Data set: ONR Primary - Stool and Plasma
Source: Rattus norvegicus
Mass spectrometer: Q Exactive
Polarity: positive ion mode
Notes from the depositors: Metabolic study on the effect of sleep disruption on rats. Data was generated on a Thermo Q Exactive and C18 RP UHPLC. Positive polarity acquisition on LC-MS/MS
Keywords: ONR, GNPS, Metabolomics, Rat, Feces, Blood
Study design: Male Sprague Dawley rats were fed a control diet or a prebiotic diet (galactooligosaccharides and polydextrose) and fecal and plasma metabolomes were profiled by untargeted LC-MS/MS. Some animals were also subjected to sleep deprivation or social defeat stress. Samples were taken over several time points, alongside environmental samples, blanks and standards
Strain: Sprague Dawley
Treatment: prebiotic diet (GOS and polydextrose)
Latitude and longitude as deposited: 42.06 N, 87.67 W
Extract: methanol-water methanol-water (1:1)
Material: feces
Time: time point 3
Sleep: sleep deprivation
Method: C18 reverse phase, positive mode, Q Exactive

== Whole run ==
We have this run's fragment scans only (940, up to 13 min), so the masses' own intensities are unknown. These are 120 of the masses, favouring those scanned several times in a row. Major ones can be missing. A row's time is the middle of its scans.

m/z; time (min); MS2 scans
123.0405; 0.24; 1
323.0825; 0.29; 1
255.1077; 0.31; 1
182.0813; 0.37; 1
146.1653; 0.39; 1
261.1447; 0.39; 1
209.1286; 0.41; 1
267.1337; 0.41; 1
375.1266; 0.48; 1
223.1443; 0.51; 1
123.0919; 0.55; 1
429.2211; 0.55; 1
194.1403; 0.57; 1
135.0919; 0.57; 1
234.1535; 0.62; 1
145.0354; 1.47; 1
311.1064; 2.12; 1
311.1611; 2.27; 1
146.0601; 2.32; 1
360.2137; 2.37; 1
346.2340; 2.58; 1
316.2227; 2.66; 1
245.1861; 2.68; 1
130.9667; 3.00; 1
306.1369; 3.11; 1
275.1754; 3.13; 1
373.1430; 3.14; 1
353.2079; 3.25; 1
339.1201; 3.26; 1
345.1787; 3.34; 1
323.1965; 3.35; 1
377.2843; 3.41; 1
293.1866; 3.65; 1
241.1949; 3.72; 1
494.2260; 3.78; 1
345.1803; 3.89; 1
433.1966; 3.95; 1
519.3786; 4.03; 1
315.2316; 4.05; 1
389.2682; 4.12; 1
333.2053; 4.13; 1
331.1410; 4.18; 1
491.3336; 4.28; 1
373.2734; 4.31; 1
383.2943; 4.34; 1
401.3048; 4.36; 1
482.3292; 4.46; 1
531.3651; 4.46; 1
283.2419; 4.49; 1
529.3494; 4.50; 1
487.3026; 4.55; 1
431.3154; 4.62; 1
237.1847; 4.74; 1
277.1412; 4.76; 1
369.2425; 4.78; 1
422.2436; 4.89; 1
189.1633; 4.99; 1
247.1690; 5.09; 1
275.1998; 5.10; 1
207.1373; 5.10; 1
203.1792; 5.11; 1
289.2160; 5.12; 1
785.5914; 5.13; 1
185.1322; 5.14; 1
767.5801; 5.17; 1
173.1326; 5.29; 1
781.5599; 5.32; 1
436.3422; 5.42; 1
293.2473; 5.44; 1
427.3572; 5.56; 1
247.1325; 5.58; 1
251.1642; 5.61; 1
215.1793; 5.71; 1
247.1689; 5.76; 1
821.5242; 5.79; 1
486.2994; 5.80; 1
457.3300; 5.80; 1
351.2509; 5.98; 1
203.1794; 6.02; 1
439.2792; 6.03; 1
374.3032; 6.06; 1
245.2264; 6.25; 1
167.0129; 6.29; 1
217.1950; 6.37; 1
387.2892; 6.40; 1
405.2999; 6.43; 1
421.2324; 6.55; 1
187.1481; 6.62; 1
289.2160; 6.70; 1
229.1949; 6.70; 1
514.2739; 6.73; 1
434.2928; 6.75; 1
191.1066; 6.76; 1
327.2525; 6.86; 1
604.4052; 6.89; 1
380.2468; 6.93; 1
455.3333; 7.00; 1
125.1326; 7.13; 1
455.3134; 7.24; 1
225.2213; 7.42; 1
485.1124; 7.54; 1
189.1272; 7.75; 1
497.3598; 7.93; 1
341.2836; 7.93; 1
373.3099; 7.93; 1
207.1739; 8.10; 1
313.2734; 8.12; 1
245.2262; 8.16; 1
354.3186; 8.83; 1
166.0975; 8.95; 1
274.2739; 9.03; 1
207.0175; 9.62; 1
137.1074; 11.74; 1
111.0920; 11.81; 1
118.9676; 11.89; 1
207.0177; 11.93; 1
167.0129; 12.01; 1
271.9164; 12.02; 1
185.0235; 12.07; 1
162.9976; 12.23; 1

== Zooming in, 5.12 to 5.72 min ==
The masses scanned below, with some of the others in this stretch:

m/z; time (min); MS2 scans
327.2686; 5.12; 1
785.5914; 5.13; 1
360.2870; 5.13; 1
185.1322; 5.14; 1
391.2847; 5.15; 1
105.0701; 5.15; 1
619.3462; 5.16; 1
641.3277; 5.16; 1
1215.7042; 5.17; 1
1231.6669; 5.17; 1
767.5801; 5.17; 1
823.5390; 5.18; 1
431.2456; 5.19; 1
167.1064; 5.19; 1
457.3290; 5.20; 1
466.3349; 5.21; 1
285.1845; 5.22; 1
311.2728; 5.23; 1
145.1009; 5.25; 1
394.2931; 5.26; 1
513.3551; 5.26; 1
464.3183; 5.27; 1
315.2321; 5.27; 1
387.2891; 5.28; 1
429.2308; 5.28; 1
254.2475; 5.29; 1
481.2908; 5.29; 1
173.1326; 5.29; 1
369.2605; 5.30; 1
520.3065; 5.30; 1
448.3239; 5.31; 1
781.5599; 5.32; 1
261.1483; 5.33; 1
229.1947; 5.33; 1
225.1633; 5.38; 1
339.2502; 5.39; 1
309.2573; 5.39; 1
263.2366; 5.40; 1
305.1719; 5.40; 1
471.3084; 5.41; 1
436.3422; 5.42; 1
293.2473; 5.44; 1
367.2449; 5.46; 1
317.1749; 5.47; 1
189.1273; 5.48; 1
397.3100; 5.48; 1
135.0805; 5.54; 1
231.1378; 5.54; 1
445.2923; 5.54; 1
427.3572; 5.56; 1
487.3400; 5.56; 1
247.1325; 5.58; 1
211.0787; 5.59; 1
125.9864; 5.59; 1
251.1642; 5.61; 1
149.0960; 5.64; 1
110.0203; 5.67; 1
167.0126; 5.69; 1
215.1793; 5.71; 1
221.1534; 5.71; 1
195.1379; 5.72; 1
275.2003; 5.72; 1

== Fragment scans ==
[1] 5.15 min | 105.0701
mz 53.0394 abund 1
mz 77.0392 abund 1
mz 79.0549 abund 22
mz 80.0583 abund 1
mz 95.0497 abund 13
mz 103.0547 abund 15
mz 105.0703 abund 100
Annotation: Composition C8H9+; not identified further.

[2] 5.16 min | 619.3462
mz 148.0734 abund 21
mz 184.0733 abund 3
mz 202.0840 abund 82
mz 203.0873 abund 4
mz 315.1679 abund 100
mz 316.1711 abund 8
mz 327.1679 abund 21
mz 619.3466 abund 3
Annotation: [M+Na]+ of C33H48N4O6, probably Stercobilinogen, CCC1C(=O)NC(Cc2[nH]c(Cc3[nH]c(CC4NC(=O)C(C)C4CC)c(C)c3CCC(=O)O)c(CCC(=O)O)c2C)C1C.
Chance of each structure for C33H48N4O6 [M+Na]+:
- Stercobilinogen, CCC1C(=O)NC(Cc2[nH]c(Cc3[nH]c(CC4NC(=O)C(C)C4CC)c(C)c3CCC(=O)O)c(CCC(=O)O)c2C)C1C 77%
- other 23%
Peaks:
- 619.3466 = C33H48N4NaO6+ precursor
- 202.0840 = C10H13NNaO2+
- 148.0734 = C7H11NNaO+

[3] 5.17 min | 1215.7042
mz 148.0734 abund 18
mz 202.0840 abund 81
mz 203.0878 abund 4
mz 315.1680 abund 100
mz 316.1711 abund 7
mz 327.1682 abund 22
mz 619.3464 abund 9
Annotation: Appears at about the same time as scan 2, and the two masses fit one molecule, C33H48N4O6, as [M+Na]+ there and [2M+Na]+ here. The ion is then C66H96N8NaO12+.
Peaks:
- 148.0734 = C7H11NNaO+

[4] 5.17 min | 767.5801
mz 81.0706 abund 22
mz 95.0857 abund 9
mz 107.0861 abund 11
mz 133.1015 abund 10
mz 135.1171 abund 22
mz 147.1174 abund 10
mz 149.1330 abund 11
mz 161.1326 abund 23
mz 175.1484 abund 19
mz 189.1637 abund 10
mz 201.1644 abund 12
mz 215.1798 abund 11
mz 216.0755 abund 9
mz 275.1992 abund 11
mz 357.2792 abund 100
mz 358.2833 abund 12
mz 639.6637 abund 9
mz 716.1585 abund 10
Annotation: Likely formula C48H78O7 ([M+H]+, ion C48H79O7+).
Peaks:
- 357.2792 = C24H37O2+
- 215.1798 = C16H23+
- 201.1644 = C15H21+
- 189.1637 = C14H21+
- 175.1484 = C13H19+
- 161.1326 = C12H17+
- 149.1330 = C11H17+
- 147.1174 = C11H15+
- 135.1171 = C10H15+
- 133.1015 = C10H13+
- 107.0861 = C8H11+
- 95.0857 = C7H11+
- 81.0706 = C6H9+

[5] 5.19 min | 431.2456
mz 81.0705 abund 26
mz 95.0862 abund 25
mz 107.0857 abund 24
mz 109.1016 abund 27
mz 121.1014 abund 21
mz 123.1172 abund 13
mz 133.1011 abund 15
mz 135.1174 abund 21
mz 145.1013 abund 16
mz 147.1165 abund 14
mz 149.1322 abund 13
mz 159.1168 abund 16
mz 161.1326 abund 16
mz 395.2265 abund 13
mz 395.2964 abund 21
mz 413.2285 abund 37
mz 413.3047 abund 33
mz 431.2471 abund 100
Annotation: Losses from the precursor: 2 H2O to 395.2265. By mass alone: 161.1326 C12H17+, 159.1168 C12H15+, 145.1013 C11H13+, 135.1174 C10H15+, 133.1011 C10H13+, 123.1172 C9H15+, 121.1014 C9H13+, 109.1016 C8H13+, 107.0857 C8H11+, 95.0862 C7H11+, 81.0705 C6H9+.

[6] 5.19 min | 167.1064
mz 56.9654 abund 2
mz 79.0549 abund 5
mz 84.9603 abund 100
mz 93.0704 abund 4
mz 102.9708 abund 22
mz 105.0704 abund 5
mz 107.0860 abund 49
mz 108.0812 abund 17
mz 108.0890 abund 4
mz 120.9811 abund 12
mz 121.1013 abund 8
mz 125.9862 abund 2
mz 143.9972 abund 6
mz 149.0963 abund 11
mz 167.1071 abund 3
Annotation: Composition C10H15O2+; not identified further. This scan alone may not settle the call. Much of the strong signal is not assigned to this ion.

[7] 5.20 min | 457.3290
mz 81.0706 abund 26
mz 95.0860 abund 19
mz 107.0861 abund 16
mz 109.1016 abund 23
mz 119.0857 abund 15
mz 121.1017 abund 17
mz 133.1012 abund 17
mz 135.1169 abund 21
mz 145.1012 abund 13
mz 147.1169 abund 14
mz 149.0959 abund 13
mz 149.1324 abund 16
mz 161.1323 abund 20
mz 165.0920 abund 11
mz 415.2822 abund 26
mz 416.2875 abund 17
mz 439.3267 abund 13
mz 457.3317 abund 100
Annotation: Tentative composition C29H45O4+. This scan alone may not settle the call.
Peaks:
- 457.3317 = C29H45O4+ precursor
- 165.0920 = C10H13O2+
- 161.1323 = C12H17+
- 149.1324 = C11H17+
- 149.0959 = C10H13O+
- 147.1169 = C11H15+
- 145.1012 = C11H13+
- 135.1169 = C10H15+
- 133.1012 = C10H13+
- 121.1017 = C9H13+
- 119.0857 = C9H11+
- 109.1016 = C8H13+
- 107.0861 = C8H11+
- 95.0860 = C7H11+
- 81.0706 = C6H9+

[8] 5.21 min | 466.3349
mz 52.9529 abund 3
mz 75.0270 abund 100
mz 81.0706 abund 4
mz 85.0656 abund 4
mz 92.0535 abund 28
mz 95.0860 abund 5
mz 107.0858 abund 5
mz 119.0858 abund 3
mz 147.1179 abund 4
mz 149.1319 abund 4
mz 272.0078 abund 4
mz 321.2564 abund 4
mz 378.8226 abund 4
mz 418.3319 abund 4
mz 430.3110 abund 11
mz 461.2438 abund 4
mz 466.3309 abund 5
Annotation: Tentatively CSCCNC(=O)CCC(C)C1CCC2C3C(O)CC4CC(O)CCC4(C)C3CCC12C or a related isomer (C27H47NO3S, [M+H]+). Class: Steroids and steroid derivatives.
Chance of each structure for C27H47NO3S [M+H]+:
- CSCCNC(=O)CCC(C)C1CCC2C3C(O)CC4CC(O)CCC4(C)C3CCC12C 20%
- CSCCNC(=O)CCC(C)C1CCC2C3CCC4CC(O)CCC4(C)C3CC(O)C12C 8%
- CSCCNC(=O)CCC(C)C1CCC2C3CC(O)C4CC(O)CCC4(C)C3CCC12C (in silico) 5%
- other 67%
Peaks:
- 466.3309 = C27H48NO3S+ precursor
- 418.3319 = C26H44NO3+ (CH4S lost)
- 149.1319 = C11H17+
- 147.1179 = C11H15+
- 107.0858 = C8H11+
- 95.0860 = C7H11+
- 92.0535 = C3H10NS+
- 81.0706 = C6H9+
- 75.0270 = C3H7S+

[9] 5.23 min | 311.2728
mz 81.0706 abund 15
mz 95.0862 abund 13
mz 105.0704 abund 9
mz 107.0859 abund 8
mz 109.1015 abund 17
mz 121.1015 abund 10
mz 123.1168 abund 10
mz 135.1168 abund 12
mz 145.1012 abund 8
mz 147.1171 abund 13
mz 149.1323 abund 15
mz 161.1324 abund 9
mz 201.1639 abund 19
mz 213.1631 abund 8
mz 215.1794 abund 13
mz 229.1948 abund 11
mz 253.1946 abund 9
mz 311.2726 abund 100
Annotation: Candidate ion formulas, none certain: C23H35+, score 0.76. Under C23H35+: fragments: 229.1948 C17H25+, 215.1794 C16H23+, 201.1639 C15H21+, 161.1324 C12H17+, 149.1323 C11H17+, 147.1171 C11H15+, 145.1012 C11H13+, 135.1168 C10H15+, 123.1168 C9H15+, 121.1015 C9H13+, 109.1015 C8H13+, 107.0859 C8H11+, 105.0704 C8H9+, 95.0862 C7H11+, 81.0706 C6H9+.

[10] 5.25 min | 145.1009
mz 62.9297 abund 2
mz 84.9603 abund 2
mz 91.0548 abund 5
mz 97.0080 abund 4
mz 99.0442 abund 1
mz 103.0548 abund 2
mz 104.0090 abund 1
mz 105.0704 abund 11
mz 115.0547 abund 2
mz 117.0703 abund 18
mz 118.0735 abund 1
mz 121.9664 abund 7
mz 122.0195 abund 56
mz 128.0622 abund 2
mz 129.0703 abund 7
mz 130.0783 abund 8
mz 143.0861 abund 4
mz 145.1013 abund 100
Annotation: Composition C11H13+; not identified further.

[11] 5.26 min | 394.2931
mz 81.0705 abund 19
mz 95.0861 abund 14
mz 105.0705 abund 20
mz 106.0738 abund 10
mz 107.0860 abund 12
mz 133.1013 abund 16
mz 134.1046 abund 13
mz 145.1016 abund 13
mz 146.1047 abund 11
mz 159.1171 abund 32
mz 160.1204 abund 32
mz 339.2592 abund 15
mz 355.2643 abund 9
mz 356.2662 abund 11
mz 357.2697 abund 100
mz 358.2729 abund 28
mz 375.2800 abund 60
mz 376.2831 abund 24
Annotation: By mass alone: 159.1171 C12H15+, 145.1016 C11H13+, 133.1013 C10H13+, 107.0860 C8H11+, 105.0705 C8H9+, 95.0861 C7H11+, 81.0705 C6H9+.

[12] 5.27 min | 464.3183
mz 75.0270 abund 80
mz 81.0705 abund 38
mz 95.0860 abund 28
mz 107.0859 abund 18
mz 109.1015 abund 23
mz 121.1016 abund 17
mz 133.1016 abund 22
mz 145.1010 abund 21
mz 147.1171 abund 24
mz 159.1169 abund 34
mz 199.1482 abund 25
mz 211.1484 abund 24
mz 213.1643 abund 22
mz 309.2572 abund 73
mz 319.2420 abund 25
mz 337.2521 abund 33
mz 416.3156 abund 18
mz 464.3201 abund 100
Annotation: Likely formula C27H45NO3S ([M+H]+, ion C27H46NO3S+). Class: Steroids and steroid derivatives.
Chance of each structure for C27H45NO3S [M+H]+:
- CSCCNC(=O)CCC(C)C1CCC2C3CCC4CC(O)CCC4(C)C3CC(=O)C12C (in silico) 13%
- CSCCNC(=O)CC=C(C)C1CCC2C3C(O)CC4CC(O)CCC4(C)C3CCC12C (in silico) 3%
- other 84%
Peaks:
- 464.3201 = C27H46NO3S+ precursor
- 416.3156 = C26H42NO3+ (CH4S lost)
- 337.2521 = C24H33O+
- 319.2420 = C24H31+
- 213.1643 = C16H21+
- 211.1484 = C16H19+
- 199.1482 = C15H19+
- 159.1169 = C12H15+
- 147.1171 = C11H15+
- 145.1010 = C11H13+
- 133.1016 = C10H13+
- 121.1016 = C9H13+
- 109.1015 = C8H13+
- 107.0859 = C8H11+
- 95.0860 = C7H11+
- 81.0705 = C6H9+
- 75.0270 = C3H7S+

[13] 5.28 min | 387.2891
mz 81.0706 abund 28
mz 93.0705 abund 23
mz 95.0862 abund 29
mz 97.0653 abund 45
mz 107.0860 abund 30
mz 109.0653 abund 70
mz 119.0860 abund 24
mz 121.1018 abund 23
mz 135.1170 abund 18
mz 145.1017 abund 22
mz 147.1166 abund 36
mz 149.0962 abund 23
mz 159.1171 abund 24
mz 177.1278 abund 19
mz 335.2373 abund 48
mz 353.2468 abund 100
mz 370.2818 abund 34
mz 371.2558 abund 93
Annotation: Composition C25H39O3+; not identified further. Class: Steroids and steroid derivatives.
Peaks:
- 335.2373 = C24H31O+
- 177.1278 = C12H17O+
- 159.1171 = C12H15+
- 149.0962 = C10H13O+
- 147.1166 = C11H15+
- 145.1017 = C11H13+
- 135.1170 = C10H15+
- 121.1018 = C9H13+
- 119.0860 = C9H11+
- 109.0653 = C7H9O+
- 107.0860 = C8H11+
- 97.0653 = C6H9O+
- 95.0862 = C7H11+
- 93.0705 = C7H9+
- 81.0706 = C6H9+

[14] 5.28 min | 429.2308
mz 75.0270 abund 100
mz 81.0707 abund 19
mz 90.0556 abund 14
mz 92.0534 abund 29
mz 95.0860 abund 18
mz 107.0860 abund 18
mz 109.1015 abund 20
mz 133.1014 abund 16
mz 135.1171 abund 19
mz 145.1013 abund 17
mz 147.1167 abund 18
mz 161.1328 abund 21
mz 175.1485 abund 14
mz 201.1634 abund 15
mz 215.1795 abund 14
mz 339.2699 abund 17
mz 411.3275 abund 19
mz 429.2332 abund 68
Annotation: By mass alone: 161.1328 C12H17+, 147.1167 C11H15+, 145.1013 C11H13+, 135.1171 C10H15+, 133.1014 C10H13+, 109.1015 C8H13+, 107.0860 C8H11+, 95.0860 C7H11+, 90.0556 C3H8NO2+, 81.0707 C6H9+.

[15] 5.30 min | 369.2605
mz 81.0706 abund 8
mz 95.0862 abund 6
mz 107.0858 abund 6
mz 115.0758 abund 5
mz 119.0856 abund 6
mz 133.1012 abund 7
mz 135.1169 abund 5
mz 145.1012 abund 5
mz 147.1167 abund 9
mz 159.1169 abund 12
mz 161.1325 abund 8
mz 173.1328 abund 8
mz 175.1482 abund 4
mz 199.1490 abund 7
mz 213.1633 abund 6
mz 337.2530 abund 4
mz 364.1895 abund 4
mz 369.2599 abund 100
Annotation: By mass alone: 173.1328 C13H17+, 161.1325 C12H17+, 159.1169 C12H15+, 147.1167 C11H15+, 145.1012 C11H13+, 135.1169 C10H15+, 133.1012 C10H13+, 119.0856 C9H11+, 115.0758 C6H11O2+, 107.0858 C8H11+, 95.0862 C7H11+, 81.0706 C6H9+.

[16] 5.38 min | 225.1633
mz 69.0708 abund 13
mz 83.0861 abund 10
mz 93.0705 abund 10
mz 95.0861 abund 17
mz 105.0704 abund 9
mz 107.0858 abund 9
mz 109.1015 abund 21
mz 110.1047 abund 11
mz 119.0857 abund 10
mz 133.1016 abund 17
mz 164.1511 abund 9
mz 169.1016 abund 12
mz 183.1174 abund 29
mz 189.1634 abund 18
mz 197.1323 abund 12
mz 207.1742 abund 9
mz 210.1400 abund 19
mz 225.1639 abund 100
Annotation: Tentative composition C17H21+.
Peaks:
- 225.1639 = C17H21+ precursor
- 210.1400 = C16H18+•
- 197.1323 = C15H17+ (C2H4 lost)
- 183.1174 = C14H15+ (C3H6 lost)
- 169.1016 = C13H13+ (C4H8 lost)
- 133.1016 = C10H13+ (C7H8 lost)
- 119.0857 = C9H11+
- 109.1015 = C8H13+
- 107.0858 = C8H11+
- 105.0704 = C8H9+
- 95.0861 = C7H11+
- 93.0705 = C7H9+
- 83.0861 = C6H11+
- 69.0708 = C5H9+

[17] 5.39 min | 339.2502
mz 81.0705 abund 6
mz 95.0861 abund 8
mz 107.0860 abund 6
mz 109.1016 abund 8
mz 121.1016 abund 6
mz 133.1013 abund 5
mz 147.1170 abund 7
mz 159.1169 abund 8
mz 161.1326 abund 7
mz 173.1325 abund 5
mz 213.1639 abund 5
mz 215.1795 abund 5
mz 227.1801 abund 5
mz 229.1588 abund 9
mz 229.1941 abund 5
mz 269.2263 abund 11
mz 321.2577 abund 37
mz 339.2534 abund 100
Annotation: Tentative composition C18H36NaO4+. This spectrum alone may not be enough to confirm it.
Chance of each structure for C18H36O4 [M+Na]+:
- 9,10-Dihydroxystearic acid, CCCCCCCCC(O)C(O)CCCCCCCC(=O)O 13%
- other 87%
Peaks:
- 339.2534 = C18H36NaO4+ precursor
- 215.1795 = C16H23+
- 173.1325 = C13H17+
- 161.1326 = C12H17+
- 159.1169 = C12H15+
- 147.1170 = C11H15+
- 133.1013 = C10H13+
- 121.1016 = C9H13+
- 109.1016 = C8H13+
- 107.0860 = C8H11+
- 95.0861 = C7H11+
- 81.0705 = C6H9+

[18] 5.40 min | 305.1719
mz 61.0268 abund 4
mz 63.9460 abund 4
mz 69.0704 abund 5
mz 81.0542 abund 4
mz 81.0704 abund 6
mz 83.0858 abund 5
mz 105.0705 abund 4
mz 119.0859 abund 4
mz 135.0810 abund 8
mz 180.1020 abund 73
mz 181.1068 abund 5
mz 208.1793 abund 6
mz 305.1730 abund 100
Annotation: Tentative composition C16H26NaO4+. Another ion of the same compound would help confirm this.

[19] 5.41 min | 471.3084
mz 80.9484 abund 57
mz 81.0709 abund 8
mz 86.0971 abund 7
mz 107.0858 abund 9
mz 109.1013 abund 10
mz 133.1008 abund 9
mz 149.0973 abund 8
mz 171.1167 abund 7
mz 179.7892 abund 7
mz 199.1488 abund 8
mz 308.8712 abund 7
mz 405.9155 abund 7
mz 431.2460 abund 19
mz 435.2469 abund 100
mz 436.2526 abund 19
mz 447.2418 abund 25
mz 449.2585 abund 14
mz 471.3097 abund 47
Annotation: Tentative composition C27H44NaO5+. Much of the strong signal is not assigned to this ion.

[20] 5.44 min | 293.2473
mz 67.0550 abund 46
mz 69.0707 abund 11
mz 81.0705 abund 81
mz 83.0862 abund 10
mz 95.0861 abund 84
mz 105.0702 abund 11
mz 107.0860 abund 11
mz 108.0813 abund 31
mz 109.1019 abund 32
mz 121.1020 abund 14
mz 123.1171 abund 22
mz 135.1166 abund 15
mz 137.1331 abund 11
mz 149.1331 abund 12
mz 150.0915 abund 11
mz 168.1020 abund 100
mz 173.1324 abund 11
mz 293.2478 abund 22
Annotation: Composition C19H33O2+; not identified further.
Peaks:
- 293.2478 = C19H33O2+ precursor
- 149.1331 = C11H17+
- 137.1331 = C10H17+
- 135.1166 = C10H15+
- 123.1171 = C9H15+
- 121.1020 = C9H13+
- 109.1019 = C8H13+
- 107.0860 = C8H11+
- 105.0702 = C8H9+
- 95.0861 = C7H11+
- 83.0862 = C6H11+
- 81.0705 = C6H9+
- 69.0707 = C5H9+
- 67.0550 = C5H7+

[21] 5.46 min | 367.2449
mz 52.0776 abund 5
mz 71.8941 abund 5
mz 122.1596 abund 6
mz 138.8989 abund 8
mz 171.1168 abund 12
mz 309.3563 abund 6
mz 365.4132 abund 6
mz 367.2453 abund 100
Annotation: Tentative composition C19H36NaO5+. This scan alone may not settle the call.

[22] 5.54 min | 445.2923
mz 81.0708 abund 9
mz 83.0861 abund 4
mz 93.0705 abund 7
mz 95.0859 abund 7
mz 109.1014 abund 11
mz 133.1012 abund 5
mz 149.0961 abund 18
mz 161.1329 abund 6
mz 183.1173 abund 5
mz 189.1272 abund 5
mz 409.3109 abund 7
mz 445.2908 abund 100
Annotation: By mass alone: 161.1329 C12H17+, 133.1012 C10H13+, 109.1014 C8H13+, 95.0859 C7H11+, 93.0705 C7H9+, 83.0861 C6H11+.

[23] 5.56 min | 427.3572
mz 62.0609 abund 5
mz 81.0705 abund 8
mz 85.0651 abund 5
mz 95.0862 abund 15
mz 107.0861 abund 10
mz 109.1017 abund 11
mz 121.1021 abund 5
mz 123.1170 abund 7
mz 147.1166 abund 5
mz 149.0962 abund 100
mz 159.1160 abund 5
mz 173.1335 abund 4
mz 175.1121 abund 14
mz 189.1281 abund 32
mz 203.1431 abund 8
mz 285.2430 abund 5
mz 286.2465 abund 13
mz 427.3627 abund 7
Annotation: Likely formula C29H46O2 ([M+H]+, ion C29H47O2+). Class: Prenol lipids.
Chance of each structure for C29H46O2 [M+H]+:
- CC(C)=CCCC(C)=CCCC(C)CCCC1(C)CCc2c(C)c(O)c(C)c(C)c2O1 14%
- CC(=CCCC1(C)CCc2c(C)cc(C)c(C)c2O1)CCC=C(C)CCCC(C)CO (in silico) 9%
- other 77%
Peaks:
- 427.3627 = C29H47O2+ precursor
- 203.1431 = C14H19O+
- 189.1281 = C13H17O+
- 175.1121 = C12H15O+
- 173.1335 = C13H17+
- 149.0962 = C10H13O+
- 147.1166 = C11H15+
- 123.1170 = C9H15+
- 121.1021 = C9H13+
- 109.1017 = C8H13+
- 107.0861 = C8H11+
- 95.0862 = C7H11+
- 85.0651 = C5H9O+
- 81.0705 = C6H9+

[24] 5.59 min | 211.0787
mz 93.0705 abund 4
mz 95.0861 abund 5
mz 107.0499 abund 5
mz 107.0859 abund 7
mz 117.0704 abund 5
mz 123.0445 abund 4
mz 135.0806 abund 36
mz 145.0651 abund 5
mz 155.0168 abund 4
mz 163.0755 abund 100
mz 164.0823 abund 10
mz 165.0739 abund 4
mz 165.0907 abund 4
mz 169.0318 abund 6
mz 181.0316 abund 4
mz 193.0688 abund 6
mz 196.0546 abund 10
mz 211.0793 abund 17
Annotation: Likely formula C11H14O2S ([M+H]+, ion C11H15O2S+).
Peaks:
- 211.0793 = C11H15O2S+ precursor
- 193.0688 = C11H13OS+ (H2O lost)
- 169.0318 = C8H9O2S+ (C3H6 lost)
- 165.0907 = C10H13O2+ (CH2S lost)
- 165.0739 = C10H13S+ (CH2O2 lost)
- 163.0755 = C10H11O2+ (CH4S lost)
- 145.0651 = C10H9O+
- 135.0806 = C9H11O+ (C2H4OS lost)
- 117.0704 = C9H9+ (C2H6O2S lost)
- 107.0859 = C8H11+
- 107.0499 = C7H7O+
- 95.0861 = C7H11+

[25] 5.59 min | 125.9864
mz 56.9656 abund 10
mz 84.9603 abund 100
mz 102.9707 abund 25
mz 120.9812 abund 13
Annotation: Probably not a sample metabolite as such: calcium adduct ion, CaC3H4NO2+.

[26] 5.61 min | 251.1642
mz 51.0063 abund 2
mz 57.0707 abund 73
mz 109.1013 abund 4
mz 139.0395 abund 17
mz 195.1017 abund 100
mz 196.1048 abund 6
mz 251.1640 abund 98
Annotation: [M+H]+ of C15H22O3, probably 3,5-Di-Tert-Butyl-4-Hydroxybenzoic Acid, CC(C)(C)c1cc(C(=O)O)cc(C(C)(C)C)c1O. Class: Benzene and substituted derivatives.
Chance of each structure for C15H22O3 [M+H]+:
- 3,5-Di-Tert-Butyl-4-Hydroxybenzoic Acid, CC(C)(C)c1cc(C(=O)O)cc(C(C)(C)C)c1O 71%
- other 29%
Peaks:
- 251.1640 = C15H23O3+ precursor
- 195.1017 = C11H15O3+ (C4H8 lost)
- 139.0395 = C7H7O3+
- 57.0707 = C4H9+

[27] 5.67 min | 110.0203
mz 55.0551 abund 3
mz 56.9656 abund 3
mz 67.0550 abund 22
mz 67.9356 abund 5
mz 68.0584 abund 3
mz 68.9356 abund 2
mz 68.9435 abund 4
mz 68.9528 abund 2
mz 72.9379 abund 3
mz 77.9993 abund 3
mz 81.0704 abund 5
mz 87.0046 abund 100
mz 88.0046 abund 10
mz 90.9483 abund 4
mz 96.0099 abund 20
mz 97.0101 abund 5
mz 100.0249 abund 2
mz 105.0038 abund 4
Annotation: Reads as inorganic or metal-containing ion. This scan alone may not settle the call.

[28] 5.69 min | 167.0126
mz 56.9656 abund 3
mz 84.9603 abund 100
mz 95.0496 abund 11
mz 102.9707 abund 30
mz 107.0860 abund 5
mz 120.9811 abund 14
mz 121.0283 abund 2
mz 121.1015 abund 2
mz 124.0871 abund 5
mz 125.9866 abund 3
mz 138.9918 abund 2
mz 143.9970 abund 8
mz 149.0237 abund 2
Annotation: Reads as inorganic or metal-containing ion.

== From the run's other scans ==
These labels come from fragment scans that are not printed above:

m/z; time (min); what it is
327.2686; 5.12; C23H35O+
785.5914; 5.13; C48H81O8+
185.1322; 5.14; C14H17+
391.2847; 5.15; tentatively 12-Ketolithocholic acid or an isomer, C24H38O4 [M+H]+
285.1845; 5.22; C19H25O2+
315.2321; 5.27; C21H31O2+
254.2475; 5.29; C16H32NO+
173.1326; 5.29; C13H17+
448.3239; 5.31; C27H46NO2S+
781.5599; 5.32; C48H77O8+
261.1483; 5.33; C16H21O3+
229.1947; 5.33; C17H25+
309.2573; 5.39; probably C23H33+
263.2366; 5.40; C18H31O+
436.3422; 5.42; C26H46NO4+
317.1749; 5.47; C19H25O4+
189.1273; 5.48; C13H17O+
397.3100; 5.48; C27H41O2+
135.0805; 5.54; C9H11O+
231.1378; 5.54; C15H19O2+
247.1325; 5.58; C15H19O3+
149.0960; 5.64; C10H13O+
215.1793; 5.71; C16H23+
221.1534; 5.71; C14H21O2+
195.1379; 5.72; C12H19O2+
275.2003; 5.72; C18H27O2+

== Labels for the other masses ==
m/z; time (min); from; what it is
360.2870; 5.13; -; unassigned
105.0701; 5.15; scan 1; probably C8H9+
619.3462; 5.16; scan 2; likely Stercobilinogen, C33H48N4O6 [M+Na]+
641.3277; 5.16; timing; probably [M+2Na-H]+ of the molecule that gives 619.3462 (likely Stercobilinogen)
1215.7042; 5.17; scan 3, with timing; probably [2M+Na]+ of the molecule that gives 619.3462 (likely Stercobilinogen)
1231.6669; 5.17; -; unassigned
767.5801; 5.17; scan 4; probably C48H78O7 [M+H]+
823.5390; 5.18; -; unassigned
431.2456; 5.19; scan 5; unassigned
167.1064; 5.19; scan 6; probably C10H15O2+ (the spectrum may be mixed)
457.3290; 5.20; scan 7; tentatively C29H45O4+
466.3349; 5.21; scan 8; tentatively CSCCNC(=O)CCC(C)C1CCC2C3C(O)CC4CC(O)CCC4(C)C3CCC12C or an isomer, C27H47NO3S [M+H]+
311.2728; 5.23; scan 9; unassigned
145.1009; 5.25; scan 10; probably C11H13+
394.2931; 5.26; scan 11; unassigned
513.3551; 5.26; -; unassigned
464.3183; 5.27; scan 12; probably C27H45NO3S [M+H]+
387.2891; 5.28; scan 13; C25H39O3+
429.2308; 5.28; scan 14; unassigned
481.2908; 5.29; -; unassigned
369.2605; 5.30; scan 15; unassigned
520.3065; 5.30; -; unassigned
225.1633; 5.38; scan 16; tentatively C17H21+
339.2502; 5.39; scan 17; tentatively C18H36NaO4+
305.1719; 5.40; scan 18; tentatively C16H26NaO4+
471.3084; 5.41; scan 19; tentatively C27H44NaO5+ (the spectrum may be mixed)
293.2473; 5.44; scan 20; C19H33O2+
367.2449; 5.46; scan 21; tentatively C19H36NaO5+
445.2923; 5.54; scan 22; unassigned
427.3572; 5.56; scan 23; probably C29H46O2 [M+H]+
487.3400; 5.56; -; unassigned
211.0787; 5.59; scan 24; probably C11H14O2S [M+H]+
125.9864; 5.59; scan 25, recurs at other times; probably a calcium adduct ion (perhaps background, or a peak's tail)
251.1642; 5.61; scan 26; likely 3,5-Di-Tert-Butyl-4-Hydroxybenzoic Acid, C15H22O3 [M+H]+, usually a lab contaminant
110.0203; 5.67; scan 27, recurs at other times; probably an inorganic or metal-containing ion (perhaps background, or a peak's tail)
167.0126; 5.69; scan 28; probably an inorganic or metal-containing ion

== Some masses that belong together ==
- At 5.16 min, 3 masses probably come from one molecule, likely Stercobilinogen (C33H48N4O6): 619.3462 [M+Na]+, 641.3277 [M+2Na-H]+ and 1215.7042 [2M+Na]+.